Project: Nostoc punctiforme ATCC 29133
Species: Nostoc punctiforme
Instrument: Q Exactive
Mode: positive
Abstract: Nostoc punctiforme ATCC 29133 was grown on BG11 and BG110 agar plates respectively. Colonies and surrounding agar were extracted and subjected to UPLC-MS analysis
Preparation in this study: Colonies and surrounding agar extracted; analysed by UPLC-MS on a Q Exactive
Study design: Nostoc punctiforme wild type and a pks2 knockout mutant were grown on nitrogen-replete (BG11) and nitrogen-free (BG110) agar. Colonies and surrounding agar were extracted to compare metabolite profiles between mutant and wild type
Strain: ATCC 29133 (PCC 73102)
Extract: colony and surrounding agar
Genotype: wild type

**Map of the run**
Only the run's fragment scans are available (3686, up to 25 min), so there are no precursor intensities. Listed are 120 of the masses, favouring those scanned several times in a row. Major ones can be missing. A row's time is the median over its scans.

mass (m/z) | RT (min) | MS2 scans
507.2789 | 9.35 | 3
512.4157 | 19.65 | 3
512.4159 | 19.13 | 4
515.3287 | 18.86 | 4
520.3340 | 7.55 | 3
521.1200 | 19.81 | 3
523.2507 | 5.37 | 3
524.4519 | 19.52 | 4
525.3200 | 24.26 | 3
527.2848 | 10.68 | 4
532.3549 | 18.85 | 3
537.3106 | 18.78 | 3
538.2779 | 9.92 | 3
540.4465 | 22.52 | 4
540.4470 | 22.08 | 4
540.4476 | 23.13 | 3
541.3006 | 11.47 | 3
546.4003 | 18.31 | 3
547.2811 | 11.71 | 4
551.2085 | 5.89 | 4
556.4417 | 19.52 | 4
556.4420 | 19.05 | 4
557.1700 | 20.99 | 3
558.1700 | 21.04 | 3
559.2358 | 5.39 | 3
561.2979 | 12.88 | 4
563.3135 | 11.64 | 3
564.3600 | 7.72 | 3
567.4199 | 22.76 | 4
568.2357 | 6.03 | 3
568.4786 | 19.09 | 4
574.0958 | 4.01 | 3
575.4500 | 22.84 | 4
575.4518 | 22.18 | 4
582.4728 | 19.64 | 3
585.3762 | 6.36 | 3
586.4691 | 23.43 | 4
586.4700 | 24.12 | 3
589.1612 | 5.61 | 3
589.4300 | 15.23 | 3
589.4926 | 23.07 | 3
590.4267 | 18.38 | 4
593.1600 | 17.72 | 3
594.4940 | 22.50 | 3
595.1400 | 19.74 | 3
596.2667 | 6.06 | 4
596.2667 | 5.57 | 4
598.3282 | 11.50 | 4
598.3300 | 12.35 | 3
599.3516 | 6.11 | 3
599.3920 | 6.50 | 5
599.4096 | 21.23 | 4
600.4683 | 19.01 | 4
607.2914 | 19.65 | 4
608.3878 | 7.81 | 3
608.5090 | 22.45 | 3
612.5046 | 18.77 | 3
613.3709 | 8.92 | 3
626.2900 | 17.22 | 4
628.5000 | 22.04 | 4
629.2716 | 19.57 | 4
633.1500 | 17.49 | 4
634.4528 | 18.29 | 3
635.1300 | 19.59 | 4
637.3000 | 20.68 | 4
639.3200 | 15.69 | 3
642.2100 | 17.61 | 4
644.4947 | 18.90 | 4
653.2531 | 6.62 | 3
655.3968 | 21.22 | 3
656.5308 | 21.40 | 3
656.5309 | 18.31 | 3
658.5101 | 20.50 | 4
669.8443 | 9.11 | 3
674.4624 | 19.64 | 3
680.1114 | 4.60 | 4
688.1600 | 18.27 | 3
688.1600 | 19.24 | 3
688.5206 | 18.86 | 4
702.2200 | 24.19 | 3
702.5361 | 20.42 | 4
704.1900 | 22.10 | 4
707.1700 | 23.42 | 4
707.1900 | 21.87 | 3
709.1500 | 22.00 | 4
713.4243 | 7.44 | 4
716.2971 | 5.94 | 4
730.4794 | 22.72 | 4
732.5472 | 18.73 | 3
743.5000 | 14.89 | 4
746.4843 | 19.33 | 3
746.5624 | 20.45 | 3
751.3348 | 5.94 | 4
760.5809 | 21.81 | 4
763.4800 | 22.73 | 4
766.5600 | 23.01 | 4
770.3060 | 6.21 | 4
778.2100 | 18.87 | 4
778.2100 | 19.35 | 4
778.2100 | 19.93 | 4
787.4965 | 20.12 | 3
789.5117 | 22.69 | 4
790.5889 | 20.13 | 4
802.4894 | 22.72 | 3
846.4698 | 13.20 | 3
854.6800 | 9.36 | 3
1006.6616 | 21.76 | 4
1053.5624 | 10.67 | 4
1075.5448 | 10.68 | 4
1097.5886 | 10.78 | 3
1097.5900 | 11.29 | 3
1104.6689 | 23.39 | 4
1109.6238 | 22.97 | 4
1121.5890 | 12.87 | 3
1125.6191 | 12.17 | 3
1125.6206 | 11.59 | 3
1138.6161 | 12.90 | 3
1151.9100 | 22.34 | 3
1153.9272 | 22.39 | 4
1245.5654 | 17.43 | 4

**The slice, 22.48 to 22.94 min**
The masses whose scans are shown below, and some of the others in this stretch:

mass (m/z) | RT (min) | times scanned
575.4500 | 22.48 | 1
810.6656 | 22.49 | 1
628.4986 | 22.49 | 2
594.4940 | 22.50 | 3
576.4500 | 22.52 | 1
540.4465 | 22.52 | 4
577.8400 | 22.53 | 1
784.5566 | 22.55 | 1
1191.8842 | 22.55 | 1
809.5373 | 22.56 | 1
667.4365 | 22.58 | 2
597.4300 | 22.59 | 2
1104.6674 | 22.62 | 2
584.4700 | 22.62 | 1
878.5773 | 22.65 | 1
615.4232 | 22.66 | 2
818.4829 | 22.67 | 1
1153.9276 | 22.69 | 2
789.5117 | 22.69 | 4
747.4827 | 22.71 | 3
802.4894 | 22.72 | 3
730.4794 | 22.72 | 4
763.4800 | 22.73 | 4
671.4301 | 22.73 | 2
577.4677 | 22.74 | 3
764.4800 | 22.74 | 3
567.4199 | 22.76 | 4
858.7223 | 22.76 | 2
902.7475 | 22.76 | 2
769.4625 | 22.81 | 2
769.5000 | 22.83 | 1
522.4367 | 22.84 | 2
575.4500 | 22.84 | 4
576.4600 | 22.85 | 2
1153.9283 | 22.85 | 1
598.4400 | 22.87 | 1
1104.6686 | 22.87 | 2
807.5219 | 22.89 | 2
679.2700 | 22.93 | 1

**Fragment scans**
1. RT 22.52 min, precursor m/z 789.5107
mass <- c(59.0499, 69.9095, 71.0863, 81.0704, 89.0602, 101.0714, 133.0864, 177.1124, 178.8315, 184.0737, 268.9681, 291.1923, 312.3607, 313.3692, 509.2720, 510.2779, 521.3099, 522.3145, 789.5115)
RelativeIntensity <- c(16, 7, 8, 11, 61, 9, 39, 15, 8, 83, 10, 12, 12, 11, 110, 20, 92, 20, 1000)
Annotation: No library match. Formula: undetermined. Small ions: 101.0714 C4H9N2O+, 89.0602 C4H9O2+, 81.0704 C6H9+, 71.0863 C5H11+, 59.0499 C3H7O+. Often a marker: 89.0602 (polyethylene glycol unit); isomers are possible.

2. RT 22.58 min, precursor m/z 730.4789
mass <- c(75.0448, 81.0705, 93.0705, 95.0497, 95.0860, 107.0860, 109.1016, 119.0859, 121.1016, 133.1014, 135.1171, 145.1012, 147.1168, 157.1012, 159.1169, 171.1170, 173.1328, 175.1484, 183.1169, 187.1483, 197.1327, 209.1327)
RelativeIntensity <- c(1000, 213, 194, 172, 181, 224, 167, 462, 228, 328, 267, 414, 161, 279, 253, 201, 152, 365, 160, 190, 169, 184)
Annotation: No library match. Formula: undetermined. Small ions: 173.1328 C13H17+, 171.1170 C13H15+, 159.1169 C12H15+, 157.1012 C12H13+, 147.1168 C11H15+, 145.1012 C11H13+, 135.1171 C10H15+, 133.1014 C10H13+, 121.1016 C9H13+, 119.0859 C9H11+, 109.1016 C8H13+, 107.0860 C8H11+, 95.0860 C7H11+, 95.0497 C6H7O+, 93.0705 C7H9+, 81.0705 C6H9+, 75.0448 C3H7O2+.

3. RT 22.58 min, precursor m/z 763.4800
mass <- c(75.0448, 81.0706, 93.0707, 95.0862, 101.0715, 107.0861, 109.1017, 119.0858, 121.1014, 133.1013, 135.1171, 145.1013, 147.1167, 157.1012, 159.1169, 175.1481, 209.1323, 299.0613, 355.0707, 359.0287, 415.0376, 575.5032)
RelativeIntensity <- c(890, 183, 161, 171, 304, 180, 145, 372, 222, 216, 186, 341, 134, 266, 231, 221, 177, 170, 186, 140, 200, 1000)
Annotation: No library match. Formula: undetermined. Small ions: 159.1169 C12H15+, 157.1012 C12H13+, 145.1013 C11H13+, 135.1171 C10H15+, 133.1013 C10H13+, 121.1014 C9H13+, 119.0858 C9H11+, 109.1017 C8H13+, 107.0861 C8H11+, 101.0715 C4H9N2O+, 95.0862 C7H11+, 93.0707 C7H9+, 81.0706 C6H9+, 75.0448 C3H7O2+.

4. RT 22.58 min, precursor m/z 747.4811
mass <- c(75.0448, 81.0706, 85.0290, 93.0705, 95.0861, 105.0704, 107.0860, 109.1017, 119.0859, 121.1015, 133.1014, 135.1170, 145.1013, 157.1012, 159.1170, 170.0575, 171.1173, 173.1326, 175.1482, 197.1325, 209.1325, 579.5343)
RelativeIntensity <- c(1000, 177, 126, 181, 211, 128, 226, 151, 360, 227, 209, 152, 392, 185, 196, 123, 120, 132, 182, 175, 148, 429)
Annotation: Ion formula probably C46H67O8+.
Annotated peaks:
  m/z 209.1325 C16H17+
  m/z 197.1325 C15H17+
  m/z 175.1482 C13H19+
  m/z 173.1326 C13H17+
  m/z 171.1173 C13H15+
  m/z 170.0575 C8H10O4+•
  m/z 159.1170 C12H15+
  m/z 157.1012 C12H13+
  m/z 145.1013 C11H13+
  m/z 135.1170 C10H15+
  m/z 133.1014 C10H13+
  m/z 121.1015 C9H13+
  m/z 119.0859 C9H11+
  m/z 109.1017 C8H13+
  m/z 107.0860 C8H11+
  m/z 105.0704 C8H9+
  m/z 95.0861 C7H11+
  m/z 93.0705 C7H9+
  m/z 85.0290 C4H5O2+
  m/z 81.0706 C6H9+
  m/z 75.0448 C3H7O2+

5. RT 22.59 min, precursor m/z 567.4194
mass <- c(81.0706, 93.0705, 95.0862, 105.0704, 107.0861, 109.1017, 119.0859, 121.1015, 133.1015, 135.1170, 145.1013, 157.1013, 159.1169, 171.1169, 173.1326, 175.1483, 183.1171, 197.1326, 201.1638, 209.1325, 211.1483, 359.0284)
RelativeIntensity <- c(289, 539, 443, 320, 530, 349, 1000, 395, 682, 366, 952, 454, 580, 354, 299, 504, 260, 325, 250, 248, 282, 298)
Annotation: Ion C40H55O2+, likely [M+H]+ of C40H54O2; structure open.
Annotated peaks:
  m/z 211.1483 C16H19+
  m/z 209.1325 C16H17+
  m/z 201.1638 C15H21+
  m/z 197.1326 C15H17+
  m/z 183.1171 C14H15+
  m/z 175.1483 C13H19+
  m/z 173.1326 C13H17+
  m/z 171.1169 C13H15+
  m/z 159.1169 C12H15+
  m/z 157.1013 C12H13+
  m/z 145.1013 C11H13+
  m/z 135.1170 C10H15+
  m/z 133.1015 C10H13+
  m/z 121.1015 C9H13+
  m/z 119.0859 C9H11+
  m/z 109.1017 C8H13+
  m/z 107.0861 C8H11+
  m/z 105.0704 C8H9+
  m/z 95.0862 C7H11+
  m/z 93.0705 C7H9+
  m/z 81.0706 C6H9+

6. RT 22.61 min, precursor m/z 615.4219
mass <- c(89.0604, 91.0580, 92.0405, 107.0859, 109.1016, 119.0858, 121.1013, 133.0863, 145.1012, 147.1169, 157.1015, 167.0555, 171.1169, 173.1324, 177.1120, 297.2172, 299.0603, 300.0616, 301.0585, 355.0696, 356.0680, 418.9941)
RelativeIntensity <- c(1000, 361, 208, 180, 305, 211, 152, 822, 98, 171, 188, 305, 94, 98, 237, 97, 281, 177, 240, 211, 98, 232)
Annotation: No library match. Formula: undetermined. Small ions: 173.1324 C13H17+, 171.1169 C13H15+, 157.1015 C12H13+, 147.1169 C11H15+, 145.1012 C11H13+, 121.1013 C9H13+, 119.0858 C9H11+, 109.1016 C8H13+, 107.0859 C8H11+, 89.0604 C4H9O2+. Often a marker: 89.0604 (polyethylene glycol unit); isomers are possible.

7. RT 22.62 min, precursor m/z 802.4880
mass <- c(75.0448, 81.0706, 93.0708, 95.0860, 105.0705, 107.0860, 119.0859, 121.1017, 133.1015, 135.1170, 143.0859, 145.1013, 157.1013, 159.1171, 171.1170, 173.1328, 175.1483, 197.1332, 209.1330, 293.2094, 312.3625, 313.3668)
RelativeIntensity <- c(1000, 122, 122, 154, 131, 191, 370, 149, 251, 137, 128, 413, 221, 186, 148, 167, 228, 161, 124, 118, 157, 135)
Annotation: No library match. Formula: undetermined. Small ions: 173.1328 C13H17+, 171.1170 C13H15+, 159.1171 C12H15+, 157.1013 C12H13+, 145.1013 C11H13+, 143.0859 C11H11+, 135.1170 C10H15+, 133.1015 C10H13+, 121.1017 C9H13+, 119.0859 C9H11+, 107.0860 C8H11+, 105.0705 C8H9+, 95.0860 C7H11+, 93.0708 C7H9+, 81.0706 C6H9+, 75.0448 C3H7O2+.

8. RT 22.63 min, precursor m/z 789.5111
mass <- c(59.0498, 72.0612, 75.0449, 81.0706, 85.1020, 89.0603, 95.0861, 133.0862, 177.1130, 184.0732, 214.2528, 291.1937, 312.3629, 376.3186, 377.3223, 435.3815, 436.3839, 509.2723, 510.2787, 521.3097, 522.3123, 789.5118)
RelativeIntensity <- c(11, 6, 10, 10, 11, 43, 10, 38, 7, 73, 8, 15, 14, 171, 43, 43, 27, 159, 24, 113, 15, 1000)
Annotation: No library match. Formula: undetermined. Small ions: 95.0861 C7H11+, 89.0603 C4H9O2+, 85.1020 C6H13+, 81.0706 C6H9+, 75.0449 C3H7O2+, 59.0498 C3H7O+. Often a marker: 89.0603 (polyethylene glycol unit); isomers are possible.

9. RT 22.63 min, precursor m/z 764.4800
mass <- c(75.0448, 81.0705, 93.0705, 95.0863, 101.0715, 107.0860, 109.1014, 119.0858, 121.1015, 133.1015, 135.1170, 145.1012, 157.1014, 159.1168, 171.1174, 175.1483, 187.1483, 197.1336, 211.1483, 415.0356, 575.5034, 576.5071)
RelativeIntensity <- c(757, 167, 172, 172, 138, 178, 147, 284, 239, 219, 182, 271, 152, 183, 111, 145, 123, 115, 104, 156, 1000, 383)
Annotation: Ion formula probably C38H70NO14+.
Annotated peaks:
  m/z 211.1483 C16H19+
  m/z 197.1336 C15H17+
  m/z 187.1483 C14H19+
  m/z 175.1483 C13H19+
  m/z 171.1174 C13H15+
  m/z 159.1168 C12H15+
  m/z 157.1014 C12H13+
  m/z 145.1012 C11H13+
  m/z 135.1170 C10H15+
  m/z 133.1015 C10H13+
  m/z 121.1015 C9H13+
  m/z 119.0858 C9H11+
  m/z 109.1014 C8H13+
  m/z 107.0860 C8H11+
  m/z 95.0863 C7H11+
  m/z 93.0705 C7H9+
  m/z 81.0705 C6H9+
  m/z 75.0448 C3H7O2+

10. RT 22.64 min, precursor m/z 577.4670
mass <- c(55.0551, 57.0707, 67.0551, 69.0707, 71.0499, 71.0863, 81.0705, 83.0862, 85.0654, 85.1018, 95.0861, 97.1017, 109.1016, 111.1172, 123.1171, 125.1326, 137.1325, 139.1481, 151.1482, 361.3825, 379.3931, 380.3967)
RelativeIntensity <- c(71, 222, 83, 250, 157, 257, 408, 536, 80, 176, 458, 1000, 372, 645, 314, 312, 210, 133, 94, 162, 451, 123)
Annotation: Likely CC(O)CCCCCCCCCCCCCCCCCCCCCC(O)CCOC1OC(CO)C(O)C(O)C1O or a close isomer (C32H64O8, [M+H]+). Class: Fatty Acyls.
Ranked candidates for C32H64O8 [M+H]+:
  CC(O)CCCCCCCCCCCCCCCCCCCCCC(O)CCOC1OC(CO)C(O)C(O)C1O, p=39%
  something else, p=61%
Annotated peaks:
  m/z 151.1482 C11H19+
  m/z 139.1481 C10H19+
  m/z 137.1325 C10H17+
  m/z 125.1326 C9H17+
  m/z 123.1171 C9H15+
  m/z 111.1172 C8H15+
  m/z 109.1016 C8H13+
  m/z 97.1017 C7H13+
  m/z 95.0861 C7H11+
  m/z 85.1018 C6H13+
  m/z 85.0654 C5H9O+
  m/z 83.0862 C6H11+
  m/z 81.0705 C6H9+
  m/z 71.0863 C5H11+
  m/z 71.0499 C4H7O+
  m/z 69.0707 C5H9+
  m/z 67.0551 C5H7+
  m/z 57.0707 C4H9+
  m/z 55.0551 C4H7+

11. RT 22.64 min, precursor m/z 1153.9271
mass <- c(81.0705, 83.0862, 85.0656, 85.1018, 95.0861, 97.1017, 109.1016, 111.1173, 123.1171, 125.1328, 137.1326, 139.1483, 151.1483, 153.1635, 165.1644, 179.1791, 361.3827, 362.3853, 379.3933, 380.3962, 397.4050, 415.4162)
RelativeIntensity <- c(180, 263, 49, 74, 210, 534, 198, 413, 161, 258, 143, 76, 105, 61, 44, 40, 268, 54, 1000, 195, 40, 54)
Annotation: Ion formula probably C64H129O16+.
Annotated peaks:
  m/z 415.4162 C26H55O3+
  m/z 397.4050 C26H53O2+
  m/z 379.3933 C26H51O+
  m/z 361.3827 C26H49+
  m/z 165.1644 C12H21+
  m/z 153.1635 C11H21+
  m/z 151.1483 C11H19+
  m/z 139.1483 C10H19+
  m/z 137.1326 C10H17+
  m/z 125.1328 C9H17+
  m/z 123.1171 C9H15+
  m/z 111.1173 C8H15+
  m/z 109.1016 C8H13+
  m/z 97.1017 C7H13+
  m/z 95.0861 C7H11+
  m/z 85.1018 C6H13+
  m/z 85.0656 C5H9O+
  m/z 83.0862 C6H11+
  m/z 81.0705 C6H9+

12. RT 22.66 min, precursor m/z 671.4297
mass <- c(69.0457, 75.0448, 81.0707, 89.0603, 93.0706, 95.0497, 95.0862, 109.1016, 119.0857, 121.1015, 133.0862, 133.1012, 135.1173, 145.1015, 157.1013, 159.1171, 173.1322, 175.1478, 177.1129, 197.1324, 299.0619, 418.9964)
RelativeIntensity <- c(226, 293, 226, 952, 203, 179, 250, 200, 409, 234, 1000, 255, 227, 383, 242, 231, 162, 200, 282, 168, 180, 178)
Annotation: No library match. Formula: undetermined. Small ions: 159.1171 C12H15+, 157.1013 C12H13+, 145.1015 C11H13+, 135.1173 C10H15+, 133.1012 C10H13+, 121.1015 C9H13+, 119.0857 C9H11+, 109.1016 C8H13+, 95.0862 C7H11+, 95.0497 C6H7O+, 93.0706 C7H9+, 89.0603 C4H9O2+, 81.0707 C6H9+, 75.0448 C3H7O2+, 69.0457 C3H5N2+. Often a marker: 89.0603 (polyethylene glycol unit); isomers are possible.

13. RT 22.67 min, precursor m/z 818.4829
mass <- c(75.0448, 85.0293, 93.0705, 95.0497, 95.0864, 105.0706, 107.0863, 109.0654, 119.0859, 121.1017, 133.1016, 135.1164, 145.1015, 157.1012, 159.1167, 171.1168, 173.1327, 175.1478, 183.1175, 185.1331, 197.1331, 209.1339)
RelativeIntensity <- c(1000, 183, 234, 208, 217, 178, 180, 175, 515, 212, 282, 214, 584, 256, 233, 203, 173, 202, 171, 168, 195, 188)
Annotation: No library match. Formula: undetermined. Small ions: 173.1327 C13H17+, 171.1168 C13H15+, 157.1012 C12H13+, 145.1015 C11H13+, 133.1016 C10H13+, 121.1017 C9H13+, 119.0859 C9H11+, 109.0654 C7H9O+, 107.0863 C8H11+, 105.0706 C8H9+, 95.0864 C7H11+, 95.0497 C6H7O+, 93.0705 C7H9+, 85.0293 C4H5O2+, 75.0448 C3H7O2+.

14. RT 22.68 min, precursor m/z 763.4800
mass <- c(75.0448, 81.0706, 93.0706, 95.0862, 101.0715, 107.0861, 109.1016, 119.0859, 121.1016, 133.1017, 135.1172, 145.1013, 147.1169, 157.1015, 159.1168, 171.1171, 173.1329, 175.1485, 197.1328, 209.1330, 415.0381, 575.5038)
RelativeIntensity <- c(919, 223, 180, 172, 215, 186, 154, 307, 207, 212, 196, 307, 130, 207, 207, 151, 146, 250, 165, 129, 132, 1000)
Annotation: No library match. Formula: undetermined. Small ions: 173.1329 C13H17+, 171.1171 C13H15+, 159.1168 C12H15+, 157.1015 C12H13+, 147.1169 C11H15+, 145.1013 C11H13+, 135.1172 C10H15+, 133.1017 C10H13+, 121.1016 C9H13+, 119.0859 C9H11+, 109.1016 C8H13+, 107.0861 C8H11+, 101.0715 C4H9N2O+, 95.0862 C7H11+, 93.0706 C7H9+, 81.0706 C6H9+, 75.0448 C3H7O2+.

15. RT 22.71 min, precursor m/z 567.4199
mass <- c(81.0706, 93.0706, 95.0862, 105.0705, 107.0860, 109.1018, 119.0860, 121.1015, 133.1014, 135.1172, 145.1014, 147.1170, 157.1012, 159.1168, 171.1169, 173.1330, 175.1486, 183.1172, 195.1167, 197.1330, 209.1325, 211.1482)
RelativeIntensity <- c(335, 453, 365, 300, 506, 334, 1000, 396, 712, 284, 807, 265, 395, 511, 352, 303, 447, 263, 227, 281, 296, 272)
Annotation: Ion C40H55O2+, likely [M+H]+ of C40H54O2; structure open. Class: Prenol lipids.
Annotated peaks:
  m/z 211.1482 C16H19+
  m/z 209.1325 C16H17+
  m/z 197.1330 C15H17+
  m/z 183.1172 C14H15+
  m/z 175.1486 C13H19+
  m/z 173.1330 C13H17+
  m/z 171.1169 C13H15+
  m/z 159.1168 C12H15+
  m/z 157.1012 C12H13+
  m/z 147.1170 C11H15+
  m/z 145.1014 C11H13+
  m/z 135.1172 C10H15+
  m/z 133.1014 C10H13+
  m/z 121.1015 C9H13+
  m/z 119.0860 C9H11+
  m/z 109.1018 C8H13+
  m/z 107.0860 C8H11+
  m/z 105.0705 C8H9+
  m/z 95.0862 C7H11+
  m/z 93.0706 C7H9+
  m/z 81.0706 C6H9+

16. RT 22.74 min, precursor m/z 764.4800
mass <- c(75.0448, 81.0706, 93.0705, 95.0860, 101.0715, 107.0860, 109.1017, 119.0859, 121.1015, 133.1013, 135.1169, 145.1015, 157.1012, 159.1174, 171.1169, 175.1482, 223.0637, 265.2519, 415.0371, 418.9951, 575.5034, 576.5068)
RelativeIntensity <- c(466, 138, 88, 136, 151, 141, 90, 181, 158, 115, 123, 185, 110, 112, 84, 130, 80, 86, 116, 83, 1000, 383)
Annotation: Ion formula probably C38H70NO14+.
Annotated peaks:
  m/z 175.1482 C13H19+
  m/z 171.1169 C13H15+
  m/z 159.1174 C12H15+
  m/z 157.1012 C12H13+
  m/z 145.1015 C11H13+
  m/z 135.1169 C10H15+
  m/z 133.1013 C10H13+
  m/z 121.1015 C9H13+
  m/z 119.0859 C9H11+
  m/z 109.1017 C8H13+
  m/z 107.0860 C8H11+
  m/z 95.0860 C7H11+
  m/z 93.0705 C7H9+
  m/z 81.0706 C6H9+
  m/z 75.0448 C3H7O2+

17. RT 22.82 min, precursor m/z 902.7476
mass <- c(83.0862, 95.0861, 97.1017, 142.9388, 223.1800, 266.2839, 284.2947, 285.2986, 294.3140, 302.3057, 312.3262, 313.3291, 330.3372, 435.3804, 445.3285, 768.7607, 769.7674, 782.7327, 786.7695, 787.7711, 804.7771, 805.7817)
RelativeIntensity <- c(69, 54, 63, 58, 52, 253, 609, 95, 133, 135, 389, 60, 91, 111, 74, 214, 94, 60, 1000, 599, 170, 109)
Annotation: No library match. Formula: undetermined. Small ions: 97.1017 C7H13+, 95.0861 C7H11+, 83.0862 C6H11+.

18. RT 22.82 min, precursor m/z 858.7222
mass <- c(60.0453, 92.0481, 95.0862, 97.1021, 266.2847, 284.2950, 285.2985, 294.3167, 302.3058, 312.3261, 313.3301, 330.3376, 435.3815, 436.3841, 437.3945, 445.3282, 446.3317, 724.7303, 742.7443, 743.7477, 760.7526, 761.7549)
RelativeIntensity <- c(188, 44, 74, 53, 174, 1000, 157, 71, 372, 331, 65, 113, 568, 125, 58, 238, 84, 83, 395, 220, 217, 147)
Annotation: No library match. Formula: undetermined. Small ions: 97.1021 C7H13+, 95.0862 C7H11+, 60.0453 C2H6NO+.

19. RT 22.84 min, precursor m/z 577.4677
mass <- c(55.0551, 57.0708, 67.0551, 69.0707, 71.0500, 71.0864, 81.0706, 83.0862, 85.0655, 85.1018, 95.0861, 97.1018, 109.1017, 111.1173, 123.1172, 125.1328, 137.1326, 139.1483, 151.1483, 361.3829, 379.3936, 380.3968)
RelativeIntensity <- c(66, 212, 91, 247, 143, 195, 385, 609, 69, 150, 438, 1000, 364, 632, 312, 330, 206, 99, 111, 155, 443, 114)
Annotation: Likely CC(O)CCCCCCCCCCCCCCCCCCCCCC(O)CCOC1OC(CO)C(O)C(O)C1O or a close isomer (C32H64O8, [M+H]+). Class: Fatty Acyls.
Ranked candidates for C32H64O8 [M+H]+:
  CC(O)CCCCCCCCCCCCCCCCCCCCCC(O)CCOC1OC(CO)C(O)C(O)C1O, p=39%
  something else, p=61%
Annotated peaks:
  m/z 379.3936 C26H51O+
  m/z 151.1483 C11H19+
  m/z 139.1483 C10H19+
  m/z 137.1326 C10H17+
  m/z 125.1328 C9H17+
  m/z 123.1172 C9H15+
  m/z 111.1173 C8H15+
  m/z 109.1017 C8H13+
  m/z 97.1018 C7H13+
  m/z 95.0861 C7H11+
  m/z 85.1018 C6H13+
  m/z 85.0655 C5H9O+
  m/z 83.0862 C6H11+
  m/z 81.0706 C6H9+
  m/z 71.0864 C5H11+
  m/z 71.0500 C4H7O+
  m/z 69.0707 C5H9+
  m/z 67.0551 C5H7+
  m/z 57.0708 C4H9+
  m/z 55.0551 C4H7+

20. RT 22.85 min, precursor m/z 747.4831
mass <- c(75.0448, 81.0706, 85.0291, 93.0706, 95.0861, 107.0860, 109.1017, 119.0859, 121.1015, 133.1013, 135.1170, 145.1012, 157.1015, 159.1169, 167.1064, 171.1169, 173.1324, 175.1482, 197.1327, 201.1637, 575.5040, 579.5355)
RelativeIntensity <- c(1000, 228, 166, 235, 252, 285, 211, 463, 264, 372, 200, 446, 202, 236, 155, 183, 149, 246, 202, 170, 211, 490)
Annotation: Ion formula probably C46H67O8+.
Annotated peaks:
  m/z 201.1637 C15H21+
  m/z 197.1327 C15H17+
  m/z 175.1482 C13H19+
  m/z 173.1324 C13H17+
  m/z 171.1169 C13H15+
  m/z 167.1064 C10H15O2+
  m/z 159.1169 C12H15+
  m/z 157.1015 C12H13+
  m/z 145.1012 C11H13+
  m/z 135.1170 C10H15+
  m/z 133.1013 C10H13+
  m/z 121.1015 C9H13+
  m/z 119.0859 C9H11+
  m/z 109.1017 C8H13+
  m/z 107.0860 C8H11+
  m/z 95.0861 C7H11+
  m/z 93.0706 C7H9+
  m/z 85.0291 C4H5O2+
  m/z 81.0706 C6H9+
  m/z 75.0448 C3H7O2+

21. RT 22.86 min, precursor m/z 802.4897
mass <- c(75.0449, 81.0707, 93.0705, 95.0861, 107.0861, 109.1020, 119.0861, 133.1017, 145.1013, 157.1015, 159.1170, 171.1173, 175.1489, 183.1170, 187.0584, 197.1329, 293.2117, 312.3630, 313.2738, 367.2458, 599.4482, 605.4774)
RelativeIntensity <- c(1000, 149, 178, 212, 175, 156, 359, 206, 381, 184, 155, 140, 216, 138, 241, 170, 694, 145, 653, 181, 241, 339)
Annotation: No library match. Formula: undetermined. Small ions: 171.1173 C13H15+, 159.1170 C12H15+, 157.1015 C12H13+, 145.1013 C11H13+, 133.1017 C10H13+, 119.0861 C9H11+, 109.1020 C8H13+, 107.0861 C8H11+, 95.0861 C7H11+, 93.0705 C7H9+, 81.0707 C6H9+, 75.0449 C3H7O2+.

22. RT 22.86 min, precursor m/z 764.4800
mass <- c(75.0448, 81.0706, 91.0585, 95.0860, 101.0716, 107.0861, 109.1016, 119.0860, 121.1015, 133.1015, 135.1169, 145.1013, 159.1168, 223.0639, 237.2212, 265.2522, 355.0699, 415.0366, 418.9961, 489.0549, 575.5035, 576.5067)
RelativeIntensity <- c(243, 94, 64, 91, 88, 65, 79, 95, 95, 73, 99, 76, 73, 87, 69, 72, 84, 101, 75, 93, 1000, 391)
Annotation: Ion formula probably C38H70NO14+.
Annotated peaks:
  m/z 237.2212 C16H29O+
  m/z 159.1168 C12H15+
  m/z 145.1013 C11H13+
  m/z 135.1169 C10H15+
  m/z 133.1015 C10H13+
  m/z 121.1015 C9H13+
  m/z 119.0860 C9H11+
  m/z 109.1016 C8H13+
  m/z 107.0861 C8H11+
  m/z 95.0860 C7H11+
  m/z 81.0706 C6H9+
  m/z 75.0448 C3H7O2+

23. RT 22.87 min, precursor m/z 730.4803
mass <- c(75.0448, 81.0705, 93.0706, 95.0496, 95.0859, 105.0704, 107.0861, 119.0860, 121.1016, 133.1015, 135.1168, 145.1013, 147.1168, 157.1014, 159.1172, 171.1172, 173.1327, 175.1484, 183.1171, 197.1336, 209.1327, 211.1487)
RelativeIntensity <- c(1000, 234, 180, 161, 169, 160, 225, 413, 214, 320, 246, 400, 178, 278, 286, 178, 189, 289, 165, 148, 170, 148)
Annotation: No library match. Ranked ion formulas (unconfirmed): C42H69NO7P+ 0.22. Small ions: 173.1327 C13H17+, 171.1172 C13H15+, 159.1172 C12H15+, 157.1014 C12H13+, 147.1168 C11H15+, 145.1013 C11H13+, 135.1168 C10H15+, 133.1015 C10H13+, 121.1016 C9H13+, 119.0860 C9H11+, 107.0861 C8H11+, 105.0704 C8H9+, 95.0859 C7H11+, 95.0496 C6H7O+, 93.0706 C7H9+, 81.0705 C6H9+, 75.0448 C3H7O2+.

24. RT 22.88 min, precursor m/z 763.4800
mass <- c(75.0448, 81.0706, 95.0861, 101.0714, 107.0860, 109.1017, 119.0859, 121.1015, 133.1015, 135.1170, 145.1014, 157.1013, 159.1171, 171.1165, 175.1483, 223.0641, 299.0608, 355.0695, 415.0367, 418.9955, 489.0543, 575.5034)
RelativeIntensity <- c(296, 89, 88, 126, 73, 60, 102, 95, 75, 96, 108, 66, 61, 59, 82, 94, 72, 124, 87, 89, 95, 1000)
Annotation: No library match. Formula: undetermined. Small ions: 159.1171 C12H15+, 157.1013 C12H13+, 145.1014 C11H13+, 135.1170 C10H15+, 133.1015 C10H13+, 121.1015 C9H13+, 119.0859 C9H11+, 109.1017 C8H13+, 107.0860 C8H11+, 101.0714 C4H9N2O+, 95.0861 C7H11+, 81.0706 C6H9+, 75.0448 C3H7O2+.

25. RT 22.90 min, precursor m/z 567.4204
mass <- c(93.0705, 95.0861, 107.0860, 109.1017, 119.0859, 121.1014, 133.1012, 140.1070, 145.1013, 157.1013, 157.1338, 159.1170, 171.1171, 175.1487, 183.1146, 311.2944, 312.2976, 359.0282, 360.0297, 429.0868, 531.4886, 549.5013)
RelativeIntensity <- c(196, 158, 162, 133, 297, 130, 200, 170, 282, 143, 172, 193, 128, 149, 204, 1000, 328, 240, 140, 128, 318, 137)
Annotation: Ion formula probably C40H55O2+.
Ranked candidates for C40H54O2 [M+H]+:
  Eschscholtzxanthin, CC(C=CC=CC(C)=CC=CC(C)=CC=C1C(C)=CC(O)CC1(C)C)=CC=CC(C)=CC=C1C(C)=CC(O)CC1(C)C, p=11%
  something else, p=89%
Annotated peaks:
  m/z 311.2944 C20H39O2+
  m/z 175.1487 C13H19+
  m/z 171.1171 C13H15+
  m/z 159.1170 C12H15+
  m/z 157.1013 C12H13+
  m/z 145.1013 C11H13+
  m/z 133.1012 C10H13+
  m/z 121.1014 C9H13+
  m/z 119.0859 C9H11+
  m/z 109.1017 C8H13+
  m/z 107.0860 C8H11+
  m/z 95.0861 C7H11+
  m/z 93.0705 C7H9+

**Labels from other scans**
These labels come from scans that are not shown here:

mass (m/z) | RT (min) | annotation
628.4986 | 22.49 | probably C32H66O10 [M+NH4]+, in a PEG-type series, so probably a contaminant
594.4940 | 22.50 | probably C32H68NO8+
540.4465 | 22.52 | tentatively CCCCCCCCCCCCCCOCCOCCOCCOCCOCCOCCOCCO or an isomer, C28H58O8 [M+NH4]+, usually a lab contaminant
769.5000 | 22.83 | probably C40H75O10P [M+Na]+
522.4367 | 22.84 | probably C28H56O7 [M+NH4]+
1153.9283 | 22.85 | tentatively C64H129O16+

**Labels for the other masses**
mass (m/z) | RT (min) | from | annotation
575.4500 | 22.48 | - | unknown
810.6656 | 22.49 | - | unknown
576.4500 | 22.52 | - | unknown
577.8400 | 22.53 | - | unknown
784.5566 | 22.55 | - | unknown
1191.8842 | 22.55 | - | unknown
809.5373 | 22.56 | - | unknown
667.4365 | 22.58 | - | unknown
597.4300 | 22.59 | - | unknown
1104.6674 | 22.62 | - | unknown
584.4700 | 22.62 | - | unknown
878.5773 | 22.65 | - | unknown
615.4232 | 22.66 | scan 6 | unknown
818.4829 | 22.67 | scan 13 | unknown
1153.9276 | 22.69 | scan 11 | tentatively C64H129O16+
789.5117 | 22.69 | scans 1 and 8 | unknown
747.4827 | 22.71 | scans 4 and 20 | tentatively C46H67O8+
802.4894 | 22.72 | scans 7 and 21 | unknown
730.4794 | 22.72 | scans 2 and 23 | unknown
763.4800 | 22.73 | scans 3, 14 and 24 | unknown
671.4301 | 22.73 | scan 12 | unknown
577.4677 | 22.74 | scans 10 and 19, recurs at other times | likely CC(O)CCCCCCCCCCCCCCCCCCCCCC(O)CCOC1OC(CO)C(O)C(O)C1O or an isomer, C32H64O8 [M+H]+ (perhaps background, or a peak's tail)
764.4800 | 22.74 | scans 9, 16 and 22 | tentatively C38H70NO14+
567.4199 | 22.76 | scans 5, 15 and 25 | probably C40H54O2 [M+H]+
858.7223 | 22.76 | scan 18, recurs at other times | unknown (perhaps background, or a peak's tail)
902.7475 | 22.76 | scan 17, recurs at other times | unknown (perhaps background, or a peak's tail)
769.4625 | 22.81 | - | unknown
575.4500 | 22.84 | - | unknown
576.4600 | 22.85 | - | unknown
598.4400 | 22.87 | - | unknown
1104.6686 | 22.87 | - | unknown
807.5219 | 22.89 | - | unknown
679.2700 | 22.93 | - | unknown